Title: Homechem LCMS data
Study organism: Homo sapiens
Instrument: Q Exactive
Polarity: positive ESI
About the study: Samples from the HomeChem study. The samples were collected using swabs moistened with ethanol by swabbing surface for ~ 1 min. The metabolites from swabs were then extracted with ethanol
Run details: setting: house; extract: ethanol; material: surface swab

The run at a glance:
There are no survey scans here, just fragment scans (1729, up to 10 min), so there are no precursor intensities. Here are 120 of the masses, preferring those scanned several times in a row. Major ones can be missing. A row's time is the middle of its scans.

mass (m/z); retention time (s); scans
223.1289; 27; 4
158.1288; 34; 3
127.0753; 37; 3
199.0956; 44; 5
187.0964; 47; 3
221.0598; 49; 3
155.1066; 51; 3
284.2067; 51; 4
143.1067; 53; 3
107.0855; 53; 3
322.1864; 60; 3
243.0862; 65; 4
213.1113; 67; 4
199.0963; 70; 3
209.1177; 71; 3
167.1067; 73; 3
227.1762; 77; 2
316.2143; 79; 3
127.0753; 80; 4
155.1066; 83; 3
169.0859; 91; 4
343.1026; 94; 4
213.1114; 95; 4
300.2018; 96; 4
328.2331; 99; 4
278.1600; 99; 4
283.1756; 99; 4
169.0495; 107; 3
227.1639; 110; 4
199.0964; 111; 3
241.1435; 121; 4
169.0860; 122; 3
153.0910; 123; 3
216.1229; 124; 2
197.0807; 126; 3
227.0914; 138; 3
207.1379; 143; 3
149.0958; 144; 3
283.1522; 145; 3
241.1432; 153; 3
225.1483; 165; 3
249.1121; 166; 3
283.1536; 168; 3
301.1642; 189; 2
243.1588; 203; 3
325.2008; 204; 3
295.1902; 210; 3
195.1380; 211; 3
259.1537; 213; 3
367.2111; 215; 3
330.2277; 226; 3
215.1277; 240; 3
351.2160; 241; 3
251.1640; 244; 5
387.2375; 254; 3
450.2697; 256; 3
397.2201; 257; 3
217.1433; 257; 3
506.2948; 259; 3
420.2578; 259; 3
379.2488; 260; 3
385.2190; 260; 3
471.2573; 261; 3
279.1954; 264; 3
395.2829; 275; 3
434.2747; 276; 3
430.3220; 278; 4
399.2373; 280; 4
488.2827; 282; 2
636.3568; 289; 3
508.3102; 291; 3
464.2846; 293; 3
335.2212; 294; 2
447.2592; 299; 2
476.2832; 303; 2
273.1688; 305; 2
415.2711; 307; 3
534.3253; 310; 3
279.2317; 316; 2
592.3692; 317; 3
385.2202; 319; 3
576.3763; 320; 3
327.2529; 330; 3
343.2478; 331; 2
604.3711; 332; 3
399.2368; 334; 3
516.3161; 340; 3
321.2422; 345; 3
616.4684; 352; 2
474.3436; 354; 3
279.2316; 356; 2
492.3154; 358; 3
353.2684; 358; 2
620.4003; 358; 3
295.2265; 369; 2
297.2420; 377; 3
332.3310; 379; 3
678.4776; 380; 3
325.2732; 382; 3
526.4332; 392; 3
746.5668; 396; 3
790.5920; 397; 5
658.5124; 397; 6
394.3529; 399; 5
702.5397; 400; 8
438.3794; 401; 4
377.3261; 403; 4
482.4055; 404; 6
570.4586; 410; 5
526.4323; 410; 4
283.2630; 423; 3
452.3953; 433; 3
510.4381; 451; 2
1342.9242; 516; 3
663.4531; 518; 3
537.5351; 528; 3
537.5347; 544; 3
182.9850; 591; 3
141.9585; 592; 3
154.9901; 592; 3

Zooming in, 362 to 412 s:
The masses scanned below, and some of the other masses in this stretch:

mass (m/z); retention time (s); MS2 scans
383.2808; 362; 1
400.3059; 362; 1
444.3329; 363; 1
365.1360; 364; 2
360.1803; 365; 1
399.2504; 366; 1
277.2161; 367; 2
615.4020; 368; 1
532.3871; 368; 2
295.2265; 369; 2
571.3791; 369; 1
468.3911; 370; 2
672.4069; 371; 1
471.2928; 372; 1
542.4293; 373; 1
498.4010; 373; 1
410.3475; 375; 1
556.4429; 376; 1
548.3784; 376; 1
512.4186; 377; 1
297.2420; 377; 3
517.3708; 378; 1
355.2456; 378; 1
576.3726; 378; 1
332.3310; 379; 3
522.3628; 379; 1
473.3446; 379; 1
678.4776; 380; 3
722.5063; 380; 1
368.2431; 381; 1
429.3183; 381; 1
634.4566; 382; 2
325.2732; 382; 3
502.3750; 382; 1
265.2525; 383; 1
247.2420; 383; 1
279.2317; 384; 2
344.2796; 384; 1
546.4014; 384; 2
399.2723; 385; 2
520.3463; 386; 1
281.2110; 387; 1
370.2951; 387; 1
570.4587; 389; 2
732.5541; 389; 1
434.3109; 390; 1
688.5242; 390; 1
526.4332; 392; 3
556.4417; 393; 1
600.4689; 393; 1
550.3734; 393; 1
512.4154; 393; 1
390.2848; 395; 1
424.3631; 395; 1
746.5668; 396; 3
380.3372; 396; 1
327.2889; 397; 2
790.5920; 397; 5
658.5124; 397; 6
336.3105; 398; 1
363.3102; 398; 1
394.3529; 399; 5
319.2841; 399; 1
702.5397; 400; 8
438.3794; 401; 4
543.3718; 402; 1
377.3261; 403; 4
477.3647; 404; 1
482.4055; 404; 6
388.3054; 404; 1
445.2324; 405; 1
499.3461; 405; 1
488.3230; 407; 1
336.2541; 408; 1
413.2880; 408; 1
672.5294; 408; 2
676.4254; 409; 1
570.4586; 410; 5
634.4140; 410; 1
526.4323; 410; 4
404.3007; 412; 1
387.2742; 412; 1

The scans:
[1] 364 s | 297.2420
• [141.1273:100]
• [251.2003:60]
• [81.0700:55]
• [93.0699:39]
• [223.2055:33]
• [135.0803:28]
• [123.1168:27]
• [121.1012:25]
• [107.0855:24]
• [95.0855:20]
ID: Composition C18H33O3+; not identified further. Confidence 0.99.
Peaks:
  81.0700: C6H9+
  93.0699: C7H9+
  95.0855: C7H11+
  107.0855: C8H11+
  123.1168: C9H15+
  141.1273: C9H17O+
  223.2055: C15H27O+ (C3H6O2 lost)
  251.2003: C16H27O2+ (C2H6O lost)

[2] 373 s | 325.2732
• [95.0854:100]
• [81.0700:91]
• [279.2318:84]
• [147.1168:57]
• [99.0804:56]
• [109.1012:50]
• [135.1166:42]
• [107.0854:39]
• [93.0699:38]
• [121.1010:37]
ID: Composition C20H37O3+; not identified further. Confidence 1.00.
Peaks:
  81.0700: C6H9+
  93.0699: C7H9+
  95.0854: C7H11+
  99.0804: C6H11O+
  107.0854: C8H11+
  109.1012: C8H13+
  135.1166: C10H15+
  147.1168: C11H15+
  279.2318: C18H31O2+ (C2H6O lost)

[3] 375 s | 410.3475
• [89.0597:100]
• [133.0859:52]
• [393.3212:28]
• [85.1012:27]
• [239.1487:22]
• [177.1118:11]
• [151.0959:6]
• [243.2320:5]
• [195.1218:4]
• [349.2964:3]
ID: Tentatively 2-[2-[2-[2-(2-undecoxyethoxy)ethoxy]ethoxy]ethoxy]ethanol, CCCCCCCCCCCOCCOCCOCCOCCOCCO or a related isomer (C21H44O6, [M+NH4]+). Confidence 0.66.
Peaks:
  85.1012: C6H13+
  151.0959: C6H15O4+
  239.1487: C10H23O6+
  393.3212: C21H45O6+ (NH3 lost)

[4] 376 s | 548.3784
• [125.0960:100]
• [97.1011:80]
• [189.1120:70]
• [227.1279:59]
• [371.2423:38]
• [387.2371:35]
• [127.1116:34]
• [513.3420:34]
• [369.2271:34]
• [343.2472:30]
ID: Tentative composition C28H54NO9+.
Peaks:
  97.1011: C7H13+
  127.1116: C8H15O+
  189.1120: C9H17O4+
  227.1279: C12H19O4+
  343.2472: C19H35O5+
  371.2423: C20H35O6+
  387.2371: C20H35O7+
  513.3420: C28H49O8+ (H2O + NH3 lost)

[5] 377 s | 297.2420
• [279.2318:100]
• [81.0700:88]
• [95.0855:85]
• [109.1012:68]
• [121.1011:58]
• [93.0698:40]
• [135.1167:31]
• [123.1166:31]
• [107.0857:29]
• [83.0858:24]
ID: Composition C18H33O3+; not identified further. Confidence 1.00.
Peaks:
  81.0700: C6H9+
  83.0858: C6H11+
  93.0698: C7H9+
  95.0855: C7H11+
  107.0857: C8H11+
  109.1012: C8H13+
  123.1166: C9H15+
  135.1167: C10H15+
  279.2318: C18H31O2+ (H2O lost)

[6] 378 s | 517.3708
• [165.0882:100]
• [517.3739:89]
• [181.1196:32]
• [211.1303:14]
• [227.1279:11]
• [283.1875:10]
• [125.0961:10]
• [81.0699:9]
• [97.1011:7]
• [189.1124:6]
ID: Tentative composition C28H53O8+. A better scan would help confirm this. Some main peaks are unassigned, so the spectrum may be mixed.

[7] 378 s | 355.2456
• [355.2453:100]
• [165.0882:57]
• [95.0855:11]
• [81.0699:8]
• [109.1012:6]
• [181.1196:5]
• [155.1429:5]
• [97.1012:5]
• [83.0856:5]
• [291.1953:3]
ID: Tentative composition C18H36NaO5+. Another ion of the same compound would help confirm this. Confidence 0.74.
Peaks:
  81.0699: C6H9+
  83.0856: C6H11+
  95.0855: C7H11+
  97.1012: C7H13+
  109.1012: C8H13+
  155.1429: C10H19O+
  165.0882: C8H14NaO2+
  181.1196: C9H18NaO2+
  355.2453: precursor

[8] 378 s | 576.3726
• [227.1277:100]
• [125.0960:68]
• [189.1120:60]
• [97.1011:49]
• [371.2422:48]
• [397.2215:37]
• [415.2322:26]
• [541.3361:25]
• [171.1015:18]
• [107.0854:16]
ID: Tentative composition C29H54NO10+.
Peaks:
  97.1011: C7H13+
  107.0854: C8H11+
  171.1015: C9H15O3+
  189.1120: C9H17O4+
  227.1277: C12H19O4+
  371.2422: C20H35O6+
  415.2322: C21H35O8+
  541.3361: C29H49O9+ (H2O + NH3 lost)

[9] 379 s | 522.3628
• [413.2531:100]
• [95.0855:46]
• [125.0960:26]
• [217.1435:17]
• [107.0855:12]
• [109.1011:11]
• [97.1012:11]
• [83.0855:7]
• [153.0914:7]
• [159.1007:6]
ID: Tentative composition C26H52NO9+. Confidence 0.53.
Peaks:
  83.0855: C6H11+
  95.0855: C7H11+
  97.1012: C7H13+
  107.0855: C8H11+
  109.1011: C8H13+
  153.0914: C9H13O2+
  159.1007: C8H15O3+
  217.1435: C11H21O4+

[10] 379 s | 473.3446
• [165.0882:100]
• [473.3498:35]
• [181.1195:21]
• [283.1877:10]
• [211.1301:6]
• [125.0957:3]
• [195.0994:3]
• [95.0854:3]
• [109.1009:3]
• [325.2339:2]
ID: C24H50NaO7+; most likely C24H50O7 as [M+Na]+. No structure assigned. Another ion of the same compound would help confirm this. Confidence 0.76.
Peaks:
  181.1195: C9H18NaO2+
  211.1301: C10H20NaO3+
  283.1877: C14H28NaO4+
  473.3498: precursor

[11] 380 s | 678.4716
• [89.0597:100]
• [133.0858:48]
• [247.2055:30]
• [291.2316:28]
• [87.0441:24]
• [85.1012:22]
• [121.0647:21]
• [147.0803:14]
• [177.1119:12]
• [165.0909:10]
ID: Low-mass fragments fit 133.0858 C6H13O3+, 121.0647 C8H9O+, 89.0597 C4H9O2+, 87.0441 C4H7O2+, 85.1012 C6H13+. Often a marker: 133.0858 (polyethylene glycol unit), 89.0597 (polyethylene glycol unit); isomers are possible.

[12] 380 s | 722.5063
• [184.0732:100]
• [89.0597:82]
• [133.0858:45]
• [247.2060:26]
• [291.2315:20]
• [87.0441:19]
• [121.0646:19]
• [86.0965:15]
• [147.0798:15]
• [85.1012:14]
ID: Low-mass fragments fit 133.0858 C6H13O3+, 121.0646 C8H9O+, 89.0597 C4H9O2+, 87.0441 C4H7O2+, 86.0965 C5H12N+, 85.1012 C6H13+. Often a marker: 133.0858 (polyethylene glycol unit), 89.0597 (polyethylene glycol unit); isomers are possible.

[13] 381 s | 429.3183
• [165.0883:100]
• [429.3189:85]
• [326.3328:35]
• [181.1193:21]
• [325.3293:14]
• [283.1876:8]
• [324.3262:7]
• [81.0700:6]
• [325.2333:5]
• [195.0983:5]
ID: Tentatively Laureth-5, CCCCCCCCCCCCOCCOCCOCCOCCOCCO or a related isomer (C22H46O6, [M+Na]+). Another ion of the same compound would help confirm this. Confidence 0.68.
Peaks:
  81.0700: C6H9+
  181.1193: C9H18NaO2+
  283.1876: C14H28NaO4+
  429.3189: precursor

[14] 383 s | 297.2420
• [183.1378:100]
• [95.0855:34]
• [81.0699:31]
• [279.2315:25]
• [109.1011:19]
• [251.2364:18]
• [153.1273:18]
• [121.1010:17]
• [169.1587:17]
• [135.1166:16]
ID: Composition C18H33O3+; not identified further. Confidence 1.00.
Peaks:
  81.0699: C6H9+
  95.0855: C7H11+
  109.1011: C8H13+
  135.1166: C10H15+
  153.1273: C10H17O+
  169.1587: C11H21O+
  183.1378: C11H19O2+
  251.2364: C17H31O+ (CH2O2 lost)
  279.2315: C18H31O2+ (H2O lost)

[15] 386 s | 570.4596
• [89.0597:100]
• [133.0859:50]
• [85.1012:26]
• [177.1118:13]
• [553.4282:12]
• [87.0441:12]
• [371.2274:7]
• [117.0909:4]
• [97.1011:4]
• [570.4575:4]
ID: C29H64NO9+; most likely C29H60O9 as [M+NH4]+. No structure assigned. Confidence 0.98.
Peaks:
  85.1012: C6H13+
  87.0441: C4H7O2+
  89.0597: C4H9O2+
  117.0909: C6H13O2+
  133.0859: C6H13O3+
  177.1118: C8H17O4+
  371.2274: C16H35O9+
  570.4575: precursor

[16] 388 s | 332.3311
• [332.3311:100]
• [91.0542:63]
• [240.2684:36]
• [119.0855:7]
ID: [M]+ of C23H42N: Benzyl-dimethyl-tetradecylammonium, CCCCCCCCCCCCCC[N+](C)(C)Cc1ccccc1, or an isomer much like it. Confidence 0.98.
Peaks:
  91.0542: C7H7+
  119.0855: C9H11+
  240.2684: C16H34N+ (C7H8 lost)
  332.3311: precursor

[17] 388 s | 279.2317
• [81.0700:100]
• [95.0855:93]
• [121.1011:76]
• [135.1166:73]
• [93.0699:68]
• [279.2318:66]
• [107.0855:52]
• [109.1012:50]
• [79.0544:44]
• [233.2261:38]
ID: Composition C18H31O2+; not identified further. Confidence 1.00.
Peaks:
  79.0544: C6H7+
  81.0700: C6H9+
  93.0699: C7H9+
  95.0855: C7H11+
  107.0855: C8H11+
  109.1012: C8H13+
  135.1166: C10H15+
  233.2261: C17H29+ (CH2O2 lost)
  279.2318: precursor

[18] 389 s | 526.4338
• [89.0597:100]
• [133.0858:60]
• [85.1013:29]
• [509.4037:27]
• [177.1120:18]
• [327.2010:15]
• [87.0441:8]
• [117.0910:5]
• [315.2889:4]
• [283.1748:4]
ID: C27H60NO8+; most likely C27H56O8 as [M+NH4]+. No structure assigned. Confidence 0.96.
Chance of each structure for C27H56O8 [M+NH4]+:
  CCCCCCCCCCCCCOCCOCCOCCOCCOCCOCCOCCO: 19%
  CCCCCCCCCCCC(C)OCCOCCOCCOCCOCCOCCOCCO (in silico): 10%
  other: 71%
Peaks:
  85.1013: C6H13+
  87.0441: C4H7O2+
  117.0910: C6H13O2+
  283.1748: C12H27O7+
  327.2010: C14H31O8+
  509.4037: C27H57O8+ (NH3 lost)

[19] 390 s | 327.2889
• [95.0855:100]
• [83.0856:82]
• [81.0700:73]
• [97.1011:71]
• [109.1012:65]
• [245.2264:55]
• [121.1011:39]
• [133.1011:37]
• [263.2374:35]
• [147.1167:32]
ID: Composition C20H39O3+; not identified further. Confidence 1.00.
Peaks:
  81.0700: C6H9+
  83.0856: C6H11+
  95.0855: C7H11+
  97.1011: C7H13+
  109.1012: C8H13+
  133.1011: C10H13+
  147.1167: C11H15+
  245.2264: C18H29+
  263.2374: C18H31O+

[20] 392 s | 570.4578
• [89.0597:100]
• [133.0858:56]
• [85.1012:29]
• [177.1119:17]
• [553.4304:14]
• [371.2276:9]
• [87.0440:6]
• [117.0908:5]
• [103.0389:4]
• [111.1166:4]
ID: Level 3: related to the [M+NH4]+ ion of Polidocanol, CCCCCCCCCCCCOCCOCCOCCOCCOCCOCCOCCOCCOCCO, with -CH2O (-30.0106 Da). Ion C29H64NO9+, neutral C29H60O9. Treat the relationship as a lead only.
Peaks:
  85.1012: C6H13+
  87.0440: C4H7O2+
  89.0597: C4H9O2+
  111.1166: C8H15+
  117.0908: C6H13O2+
  133.0858: C6H13O3+
  177.1119: C8H17O4+
  371.2276: C16H35O9+
  553.4304: C29H61O9+ (NH3 lost)

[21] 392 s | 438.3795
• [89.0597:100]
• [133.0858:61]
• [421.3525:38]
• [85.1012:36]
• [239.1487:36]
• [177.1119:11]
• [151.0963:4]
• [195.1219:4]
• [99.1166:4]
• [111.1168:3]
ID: C23H52NO6+; most likely C23H48O6 as [M+NH4]+. No structure assigned. Confidence 0.99. Likely class: Organooxygen compounds.
Peaks:
  85.1012: C6H13+
  99.1166: C7H15+
  151.0963: C6H15O4+
  195.1219: C8H19O5+
  239.1487: C10H23O6+
  421.3525: C23H49O6+ (NH3 lost)

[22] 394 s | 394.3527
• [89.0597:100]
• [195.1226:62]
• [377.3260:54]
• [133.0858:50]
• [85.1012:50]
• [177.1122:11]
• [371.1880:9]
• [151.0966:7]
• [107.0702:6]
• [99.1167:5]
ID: C21H48NO5+; most likely C21H44O5 as [M+NH4]+. No structure assigned. Confidence 0.99.
Chance of each structure for C21H44O5 [M+NH4]+:
  2-[2-[2-(2-tridecoxyethoxy)ethoxy]ethoxy]ethanol, CCCCCCCCCCCCCOCCOCCOCCOCCO: 39%
  2-[2-[2-[2-(11-methyldodecoxy)ethoxy]ethoxy]ethoxy]ethanol, CC(C)CCCCCCCCCCOCCOCCOCCOCCO: 11%
  CCCCCCCCCC(C)CCOCCOCCOCCOCCO (in silico): 3%
  other: 47%
Peaks:
  85.1012: C6H13+
  99.1167: C7H15+
  107.0702: C4H11O3+
  151.0966: C6H15O4+
  195.1226: C8H19O5+
  377.3260: C21H45O5+ (NH3 lost)

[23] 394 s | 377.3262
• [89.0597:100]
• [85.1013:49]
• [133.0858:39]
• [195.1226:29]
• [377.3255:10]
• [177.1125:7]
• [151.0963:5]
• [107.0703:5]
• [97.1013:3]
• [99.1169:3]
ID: Elutes with scan 22, and the two masses fit one molecule, C21H44O5, as [M+NH4]+ there and [M+H]+ here. That would make the ion C21H45O5+.
Peaks:
  85.1013: C6H13+
  107.0703: C4H11O3+
  151.0963: C6H15O4+
  195.1226: C8H19O5+
  377.3255: precursor

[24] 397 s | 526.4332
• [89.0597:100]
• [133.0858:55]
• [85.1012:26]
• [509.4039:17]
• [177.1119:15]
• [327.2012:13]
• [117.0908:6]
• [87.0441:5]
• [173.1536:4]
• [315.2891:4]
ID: C27H60NO8+; most likely C27H56O8 as [M+NH4]+. No structure assigned. Confidence 0.96.
Chance of each structure for C27H56O8 [M+NH4]+:
  CCCCCCCCCCCCCOCCOCCOCCOCCOCCOCCOCCO: 19%
  CCCCCCCCCCCC(C)OCCOCCOCCOCCOCCOCCOCCO (in silico): 10%
  other: 71%
Peaks:
  85.1012: C6H13+
  87.0441: C4H7O2+
  117.0908: C6H13O2+
  173.1536: C10H21O2+
  327.2012: C14H31O8+
  509.4039: C27H57O8+ (NH3 lost)

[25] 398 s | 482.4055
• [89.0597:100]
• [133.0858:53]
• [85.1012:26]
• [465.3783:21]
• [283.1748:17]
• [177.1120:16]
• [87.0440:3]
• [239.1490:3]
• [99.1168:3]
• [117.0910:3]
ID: C25H56NO7+; most likely C25H52O7 as [M+NH4]+. No structure assigned. Confidence 0.99.
Peaks:
  85.1012: C6H13+
  283.1748: C12H27O7+
  465.3783: C25H53O7+ (NH3 lost)

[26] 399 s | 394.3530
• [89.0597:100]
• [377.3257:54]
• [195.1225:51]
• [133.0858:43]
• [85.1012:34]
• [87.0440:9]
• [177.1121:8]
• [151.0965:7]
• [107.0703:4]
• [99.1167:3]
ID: C21H48NO5+; most likely C21H44O5 as [M+NH4]+. No structure assigned. Confidence 0.99.
Chance of each structure for C21H44O5 [M+NH4]+:
  2-[2-[2-(2-tridecoxyethoxy)ethoxy]ethoxy]ethanol, CCCCCCCCCCCCCOCCOCCOCCOCCO: 39%
  2-[2-[2-[2-(11-methyldodecoxy)ethoxy]ethoxy]ethoxy]ethanol, CC(C)CCCCCCCCCCOCCOCCOCCOCCO: 11%
  CCCCCCCCCC(C)CCOCCOCCOCCOCCO (in silico): 3%
  other: 47%
Peaks:
  85.1012: C6H13+
  87.0440: C4H7O2+
  151.0965: C6H15O4+
  195.1225: C8H19O5+
  377.3257: C21H45O5+ (NH3 lost)

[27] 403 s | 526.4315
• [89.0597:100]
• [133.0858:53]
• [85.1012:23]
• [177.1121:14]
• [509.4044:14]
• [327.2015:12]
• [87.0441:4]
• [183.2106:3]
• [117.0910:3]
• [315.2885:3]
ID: C27H60NO8+; most likely C27H56O8 as [M+NH4]+. No structure assigned. Confidence 0.96.
Chance of each structure for C27H56O8 [M+NH4]+:
  CCCCCCCCCCCCCOCCOCCOCCOCCOCCOCCOCCO: 19%
  CCCCCCCCCCCC(C)OCCOCCOCCOCCOCCOCCOCCO (in silico): 10%
  other: 71%
Peaks:
  85.1012: C6H13+
  87.0441: C4H7O2+
  327.2015: C14H31O8+
  509.4044: C27H57O8+ (NH3 lost)

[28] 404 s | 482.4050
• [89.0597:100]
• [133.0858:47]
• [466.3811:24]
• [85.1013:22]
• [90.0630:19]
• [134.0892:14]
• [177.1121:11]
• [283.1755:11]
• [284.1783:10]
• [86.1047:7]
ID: C25H56NO7+; most likely C25H52O7 as [M+NH4]+. No structure assigned. Confidence 0.96.
Peaks:
  85.1013: C6H13+
  283.1755: C12H27O7+

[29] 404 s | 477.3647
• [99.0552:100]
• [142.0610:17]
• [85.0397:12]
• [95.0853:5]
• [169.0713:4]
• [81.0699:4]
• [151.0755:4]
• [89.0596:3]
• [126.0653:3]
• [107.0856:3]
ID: Low-mass fragments fit 142.0610 C5H8N3O2+, 99.0552 C4H7N2O+, 85.0397 C3H5N2O+.

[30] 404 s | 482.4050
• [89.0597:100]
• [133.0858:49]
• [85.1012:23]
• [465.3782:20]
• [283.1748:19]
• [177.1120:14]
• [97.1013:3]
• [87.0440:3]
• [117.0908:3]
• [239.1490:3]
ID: C25H56NO7+; most likely C25H52O7 as [M+NH4]+. No structure assigned. Confidence 0.99. Likely class: Organooxygen compounds.
Peaks:
  85.1012: C6H13+
  283.1748: C12H27O7+
  465.3782: C25H53O7+ (NH3 lost)

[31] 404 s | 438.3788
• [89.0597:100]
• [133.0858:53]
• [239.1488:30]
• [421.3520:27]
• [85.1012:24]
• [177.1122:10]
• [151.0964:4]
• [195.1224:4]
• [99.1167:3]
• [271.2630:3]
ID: C23H52NO6+; most likely C23H48O6 as [M+NH4]+. No structure assigned. Confidence 0.99.
Peaks:
  85.1012: C6H13+
  239.1488: C10H23O6+
  421.3520: C23H49O6+ (NH3 lost)

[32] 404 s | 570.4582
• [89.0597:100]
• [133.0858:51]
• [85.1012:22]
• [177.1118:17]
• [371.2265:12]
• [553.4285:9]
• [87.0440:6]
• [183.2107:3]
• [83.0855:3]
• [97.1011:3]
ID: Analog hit: Polidocanol | CCCCCCCCCCCCOCCOCCOCCOCCOCCOCCOCCOCCOCCO | [M+NH4]+ | delta -30.0106 | -CH2O. Likely C29H60O9, observed as [M+NH4]+. The scaffold is a hypothesis.
Peaks:
  83.0855: C6H11+
  85.1012: C6H13+
  87.0440: C4H7O2+
  89.0597: C4H9O2+
  97.1011: C7H13+
  133.0858: C6H13O3+
  177.1118: C8H17O4+
  183.2107: C13H27+
  371.2265: C16H35O9+

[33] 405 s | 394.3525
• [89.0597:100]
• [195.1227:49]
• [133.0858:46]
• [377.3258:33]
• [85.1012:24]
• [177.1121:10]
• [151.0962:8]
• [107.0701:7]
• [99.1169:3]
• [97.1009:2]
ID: C21H48NO5+; most likely C21H44O5 as [M+NH4]+. No structure assigned. Confidence 0.95. Likely class: Organooxygen compounds.
Chance of each structure for C21H44O5 [M+NH4]+:
  2-[2-[2-(2-tridecoxyethoxy)ethoxy]ethoxy]ethanol, CCCCCCCCCCCCCOCCOCCOCCOCCO: 13%
  2-[2-[2-(2-tridecan-7-yloxyethoxy)ethoxy]ethoxy]ethanol, CCCCCCC(CCCCCC)OCCOCCOCCOCCO: 6%
  CCCCCCCCCCCC(C)OCCOCCOCCOCCO (in silico): 4%
  other: 77%
Peaks:
  85.1012: C6H13+
  107.0701: C4H11O3+
  151.0962: C6H15O4+
  195.1227: C8H19O5+
  377.3258: C21H45O5+ (NH3 lost)

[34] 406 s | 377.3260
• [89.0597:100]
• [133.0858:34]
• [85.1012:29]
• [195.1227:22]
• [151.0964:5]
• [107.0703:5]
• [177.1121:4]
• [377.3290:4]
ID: This mass peaks at the same time as that of scan 22, and the two masses fit one molecule, C21H44O5, as [M+NH4]+ there and [M+H]+ here. So this ion is probably C21H45O5+.
Peaks:
  85.1012: C6H13+
  107.0703: C4H11O3+
  151.0964: C6H15O4+
  195.1227: C8H19O5+
  377.3290: precursor

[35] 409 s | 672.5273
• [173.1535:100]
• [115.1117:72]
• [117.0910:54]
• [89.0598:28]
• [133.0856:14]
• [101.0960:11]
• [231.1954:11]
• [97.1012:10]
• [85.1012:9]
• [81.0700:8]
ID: C34H74NO11+; most likely C34H70O11 as [M+NH4]+. No structure assigned. Confidence 0.93. Likely class: Organooxygen compounds.
Chance of each structure for C34H70O11 [M+NH4]+:
  CCCCOC(C)COC(C)COC(C)COC(C)COC(C)COC(C)COC(C)COC(C)COC(C)COC(C)CO: 15%
  CCCCOCC(C)OCC(C)OCC(C)OCC(C)OCC(C)OCC(C)OCC(C)OCC(C)OCC(C)OCC(C)O (in silico): 12%
  other: 73%
Peaks:
  81.0700: C6H9+
  85.1012: C6H13+
  89.0598: C4H9O2+
  97.1012: C7H13+
  101.0960: C6H13O+
  115.1117: C7H15O+
  117.0910: C6H13O2+
  133.0856: C6H13O3+
  173.1535: C10H21O2+
  231.1954: C13H27O3+

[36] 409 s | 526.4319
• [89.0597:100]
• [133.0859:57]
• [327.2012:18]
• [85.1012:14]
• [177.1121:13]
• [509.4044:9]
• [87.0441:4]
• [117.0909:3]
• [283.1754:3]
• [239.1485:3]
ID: C27H60NO8+; most likely C27H56O8 as [M+NH4]+. No structure assigned. Confidence 0.98. Likely class: Organooxygen compounds.
Chance of each structure for C27H56O8 [M+NH4]+:
  CCCCCCCCCCCCCOCCOCCOCCOCCOCCOCCOCCO: 19%
  CCCCCCCCCCCC(C)OCCOCCOCCOCCOCCOCCOCCO (in silico): 10%
  other: 71%
Peaks:
  85.1012: C6H13+
  87.0441: C4H7O2+
  327.2012: C14H31O8+
  509.4044: C27H57O8+ (NH3 lost)

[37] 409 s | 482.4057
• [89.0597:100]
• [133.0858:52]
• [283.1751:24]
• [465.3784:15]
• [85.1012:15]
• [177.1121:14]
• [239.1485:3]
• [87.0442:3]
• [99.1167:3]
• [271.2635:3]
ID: C25H56NO7+; most likely C25H52O7 as [M+NH4]+. No structure assigned. Confidence 0.99.
Peaks:
  85.1012: C6H13+
  283.1751: C12H27O7+
  465.3784: C25H53O7+ (NH3 lost)

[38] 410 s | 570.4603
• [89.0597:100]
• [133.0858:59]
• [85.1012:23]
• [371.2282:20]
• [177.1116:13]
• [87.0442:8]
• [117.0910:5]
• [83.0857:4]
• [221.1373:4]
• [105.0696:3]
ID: C29H64NO9+; most likely C29H60O9 as [M+NH4]+. No structure assigned. Confidence 0.93. Likely class: Organooxygen compounds.
Chance of each structure for C29H60O9 [M+NH4]+:
  CCCCCCCCCCCC(C)OCCOCCOCCOCCOCCOCCOCCOCCO: 26%
  CCCCCCCCCCCCCOCCOCCOCCOCCOCCOCCOCCOCCO: 14%
  CCCCCCCCCCC(CC)OCCOCCOCCOCCOCCOCCOCCOCCO (in silico): 4%
  CCCCCCC(CCCCCC)OCCOCCOCCOCCOCCOCCOCCOCCO (in silico): 3%
  other: 53%
Peaks:
  83.0857: C6H11+
  85.1012: C6H13+
  87.0442: C4H7O2+
  89.0597: C4H9O2+
  117.0910: C6H13O2+
  133.0858: C6H13O3+
  177.1116: C8H17O4+
  221.1373: C10H21O5+
  371.2282: C16H35O9+

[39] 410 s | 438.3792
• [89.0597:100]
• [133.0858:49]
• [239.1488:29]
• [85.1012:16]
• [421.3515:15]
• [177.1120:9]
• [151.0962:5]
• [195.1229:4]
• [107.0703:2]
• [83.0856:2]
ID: C23H52NO6+; most likely C23H48O6 as [M+NH4]+. No structure assigned. Confidence 0.99.
Peaks:
  85.1012: C6H13+
  151.0962: C6H15O4+
  195.1229: C8H19O5+
  239.1488: C10H23O6+
  421.3515: C23H49O6+ (NH3 lost)

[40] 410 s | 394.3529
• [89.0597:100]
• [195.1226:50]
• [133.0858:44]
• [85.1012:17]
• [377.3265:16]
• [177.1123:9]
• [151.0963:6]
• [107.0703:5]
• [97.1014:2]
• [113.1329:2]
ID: C21H48NO5+; most likely C21H44O5 as [M+NH4]+. No structure assigned. Confidence 0.96.
Chance of each structure for C21H44O5 [M+NH4]+:
  2-[2-[2-(2-tridecoxyethoxy)ethoxy]ethoxy]ethanol, CCCCCCCCCCCCCOCCOCCOCCOCCO: 13%
  2-[2-[2-(2-tridecan-7-yloxyethoxy)ethoxy]ethoxy]ethanol, CCCCCCC(CCCCCC)OCCOCCOCCOCCO: 6%
  CCCCCCCCCCCC(C)OCCOCCOCCOCCO (in silico): 4%
  other: 77%
Peaks:
  85.1012: C6H13+
  107.0703: C4H11O3+
  151.0963: C6H15O4+
  195.1226: C8H19O5+
  377.3265: C21H45O5+ (NH3 lost)

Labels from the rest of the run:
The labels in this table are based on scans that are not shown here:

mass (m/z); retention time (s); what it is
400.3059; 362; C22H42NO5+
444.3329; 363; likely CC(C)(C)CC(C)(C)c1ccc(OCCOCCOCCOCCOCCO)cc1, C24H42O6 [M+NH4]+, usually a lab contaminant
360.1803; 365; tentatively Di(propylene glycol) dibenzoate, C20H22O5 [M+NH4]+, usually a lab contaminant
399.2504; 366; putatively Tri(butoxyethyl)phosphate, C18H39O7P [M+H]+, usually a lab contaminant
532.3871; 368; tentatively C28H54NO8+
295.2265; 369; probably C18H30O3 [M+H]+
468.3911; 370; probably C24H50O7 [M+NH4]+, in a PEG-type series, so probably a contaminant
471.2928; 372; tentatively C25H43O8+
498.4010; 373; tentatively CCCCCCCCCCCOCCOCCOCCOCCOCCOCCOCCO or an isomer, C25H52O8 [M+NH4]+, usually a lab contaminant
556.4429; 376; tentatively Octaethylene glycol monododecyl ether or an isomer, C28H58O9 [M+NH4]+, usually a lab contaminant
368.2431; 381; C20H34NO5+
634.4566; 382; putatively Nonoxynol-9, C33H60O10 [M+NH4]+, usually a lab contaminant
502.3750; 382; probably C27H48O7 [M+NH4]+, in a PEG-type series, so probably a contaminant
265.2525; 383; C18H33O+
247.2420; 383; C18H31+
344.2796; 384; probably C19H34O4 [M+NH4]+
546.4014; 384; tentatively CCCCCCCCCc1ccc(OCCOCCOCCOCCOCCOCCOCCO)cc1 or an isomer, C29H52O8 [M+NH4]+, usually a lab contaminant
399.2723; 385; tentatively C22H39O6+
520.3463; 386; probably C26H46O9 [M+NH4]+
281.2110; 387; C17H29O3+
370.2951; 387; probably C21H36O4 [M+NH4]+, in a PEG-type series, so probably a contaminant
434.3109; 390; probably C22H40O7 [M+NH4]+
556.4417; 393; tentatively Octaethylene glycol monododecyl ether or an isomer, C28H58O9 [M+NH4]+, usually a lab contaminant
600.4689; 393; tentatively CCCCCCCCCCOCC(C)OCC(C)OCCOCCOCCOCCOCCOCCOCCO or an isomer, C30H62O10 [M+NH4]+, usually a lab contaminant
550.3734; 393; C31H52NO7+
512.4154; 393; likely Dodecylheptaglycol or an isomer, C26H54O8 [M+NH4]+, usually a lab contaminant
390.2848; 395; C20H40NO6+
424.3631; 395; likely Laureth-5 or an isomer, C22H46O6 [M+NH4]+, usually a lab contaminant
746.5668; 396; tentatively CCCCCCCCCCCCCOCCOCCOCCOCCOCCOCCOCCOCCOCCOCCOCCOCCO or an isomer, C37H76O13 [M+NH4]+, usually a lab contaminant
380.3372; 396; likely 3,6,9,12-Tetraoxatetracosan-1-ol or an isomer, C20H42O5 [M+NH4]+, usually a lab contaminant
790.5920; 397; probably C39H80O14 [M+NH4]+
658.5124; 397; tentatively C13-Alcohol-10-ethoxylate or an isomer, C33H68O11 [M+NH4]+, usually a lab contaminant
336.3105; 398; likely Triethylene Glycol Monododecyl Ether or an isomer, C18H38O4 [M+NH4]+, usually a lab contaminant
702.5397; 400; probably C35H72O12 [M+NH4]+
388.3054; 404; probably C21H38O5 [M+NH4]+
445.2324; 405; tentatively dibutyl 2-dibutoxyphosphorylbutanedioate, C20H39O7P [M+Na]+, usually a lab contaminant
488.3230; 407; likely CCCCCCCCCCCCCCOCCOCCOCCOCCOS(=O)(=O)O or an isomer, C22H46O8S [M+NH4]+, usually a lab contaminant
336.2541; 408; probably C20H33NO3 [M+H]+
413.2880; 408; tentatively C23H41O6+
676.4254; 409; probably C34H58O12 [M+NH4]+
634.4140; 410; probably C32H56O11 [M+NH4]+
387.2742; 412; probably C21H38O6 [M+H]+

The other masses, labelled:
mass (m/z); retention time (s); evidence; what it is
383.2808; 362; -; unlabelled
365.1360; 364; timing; probably [M+Na]+ of the molecule that gives 360.1803 (tentatively Di(propylene glycol) dibenzoate), usually a lab contaminant
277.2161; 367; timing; probably [M+H-H2O]+ of the molecule that gives 295.2265 (C18H30O3)
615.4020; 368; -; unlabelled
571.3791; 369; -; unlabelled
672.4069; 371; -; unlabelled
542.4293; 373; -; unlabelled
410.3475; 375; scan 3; tentatively 2-[2-[2-[2-(2-undecoxyethoxy)ethoxy]ethoxy]ethoxy]ethanol or an isomer, C21H44O6 [M+NH4]+, usually a lab contaminant
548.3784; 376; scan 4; tentatively C28H54NO9+
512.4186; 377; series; likely a PEG-type polymer or detergent, one of a series 44.026 Da apart in neutral mass
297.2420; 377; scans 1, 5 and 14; C18H33O3+
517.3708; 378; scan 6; tentatively C28H53O8+ (the spectrum may be mixed)
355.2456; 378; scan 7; tentatively C18H36NaO5+
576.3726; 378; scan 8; tentatively C29H54NO10+
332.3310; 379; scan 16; Benzyl-dimethyl-tetradecylammonium or an isomer, C23H42N [M]+, usually a lab contaminant
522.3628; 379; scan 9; tentatively C26H52NO9+
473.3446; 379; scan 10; probably C24H50O7 [M+Na]+
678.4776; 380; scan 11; unlabelled
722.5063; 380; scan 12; unlabelled
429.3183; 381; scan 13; tentatively Laureth-5 or an isomer, C22H46O6 [M+Na]+, usually a lab contaminant
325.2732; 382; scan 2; C20H37O3+
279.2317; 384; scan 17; C18H31O2+
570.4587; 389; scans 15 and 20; probably C29H60O9 [M+NH4]+, in a PEG-type series, so probably a contaminant
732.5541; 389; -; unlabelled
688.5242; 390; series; likely a PEG-type polymer or detergent, one of a series 44.026 Da apart in neutral mass
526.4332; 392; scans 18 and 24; probably C27H56O8 [M+NH4]+, in a PEG-type series, so probably a contaminant
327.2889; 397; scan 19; C20H39O3+
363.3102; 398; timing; probably [M+H]+ of the molecule that gives 380.3372 (likely 3,6,9,12-Tetraoxatetracosan-1-ol or an isomer), usually a lab contaminant
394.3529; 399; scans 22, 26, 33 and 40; probably C21H44O5 [M+NH4]+, in a PEG-type series, so probably a contaminant
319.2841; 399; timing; probably [M+H]+ of the molecule that gives 336.3105 (likely Triethylene Glycol Monododecyl Ether or an isomer), usually a lab contaminant
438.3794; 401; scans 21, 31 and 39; probably C23H48O6 [M+NH4]+, in a PEG-type series, so probably a contaminant
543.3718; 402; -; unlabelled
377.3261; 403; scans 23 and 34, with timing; probably [M+H]+ of the molecule that gives 394.3529 (C21H44O5), in a PEG-type series, so probably a contaminant
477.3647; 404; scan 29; unlabelled
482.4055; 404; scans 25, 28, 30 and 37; probably C25H52O7 [M+NH4]+, in a PEG-type series, so probably a contaminant
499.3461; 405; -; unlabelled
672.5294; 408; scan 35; probably C34H70O11 [M+NH4]+
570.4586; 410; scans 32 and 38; probably C29H60O9 [M+NH4]+, in a PEG-type series, so probably a contaminant
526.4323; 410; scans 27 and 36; probably C27H56O8 [M+NH4]+, in a PEG-type series, so probably a contaminant
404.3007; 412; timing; probably [M+NH4]+ of the molecule that gives 387.2742 (C21H38O6)

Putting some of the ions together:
- At 365 s, 2 masses probably come from one molecule, tentatively Di(propylene glycol) dibenzoate (C20H22O5), usually a lab contaminant: 360.1803 [M+NH4]+ and 365.1360 [M+Na]+.
- At 369 s, 2 masses probably come from one molecule, C18H30O3: 295.2265 [M+H]+ and 277.2161 [M+H-H2O]+.
- At 396 s, 2 masses probably come from one molecule, likely 3,6,9,12-Tetraoxatetracosan-1-ol or an isomer (C20H42O5), usually a lab contaminant: 380.3372 [M+NH4]+ and 363.3102 [M+H]+.
- At 398 s, 2 masses probably come from one molecule, likely Triethylene Glycol Monododecyl Ether or an isomer (C18H38O4), usually a lab contaminant: 336.3105 [M+NH4]+ and 319.2841 [M+H]+.
- At 399 s, 2 masses probably come from one molecule, C21H44O5, in a PEG-type series, so probably a contaminant: 394.3529 [M+NH4]+ and 377.3261 [M+H]+.
- At 412 s, 2 masses probably come from one molecule, C21H38O6: 387.2742 [M+H]+ and 404.3007 [M+NH4]+.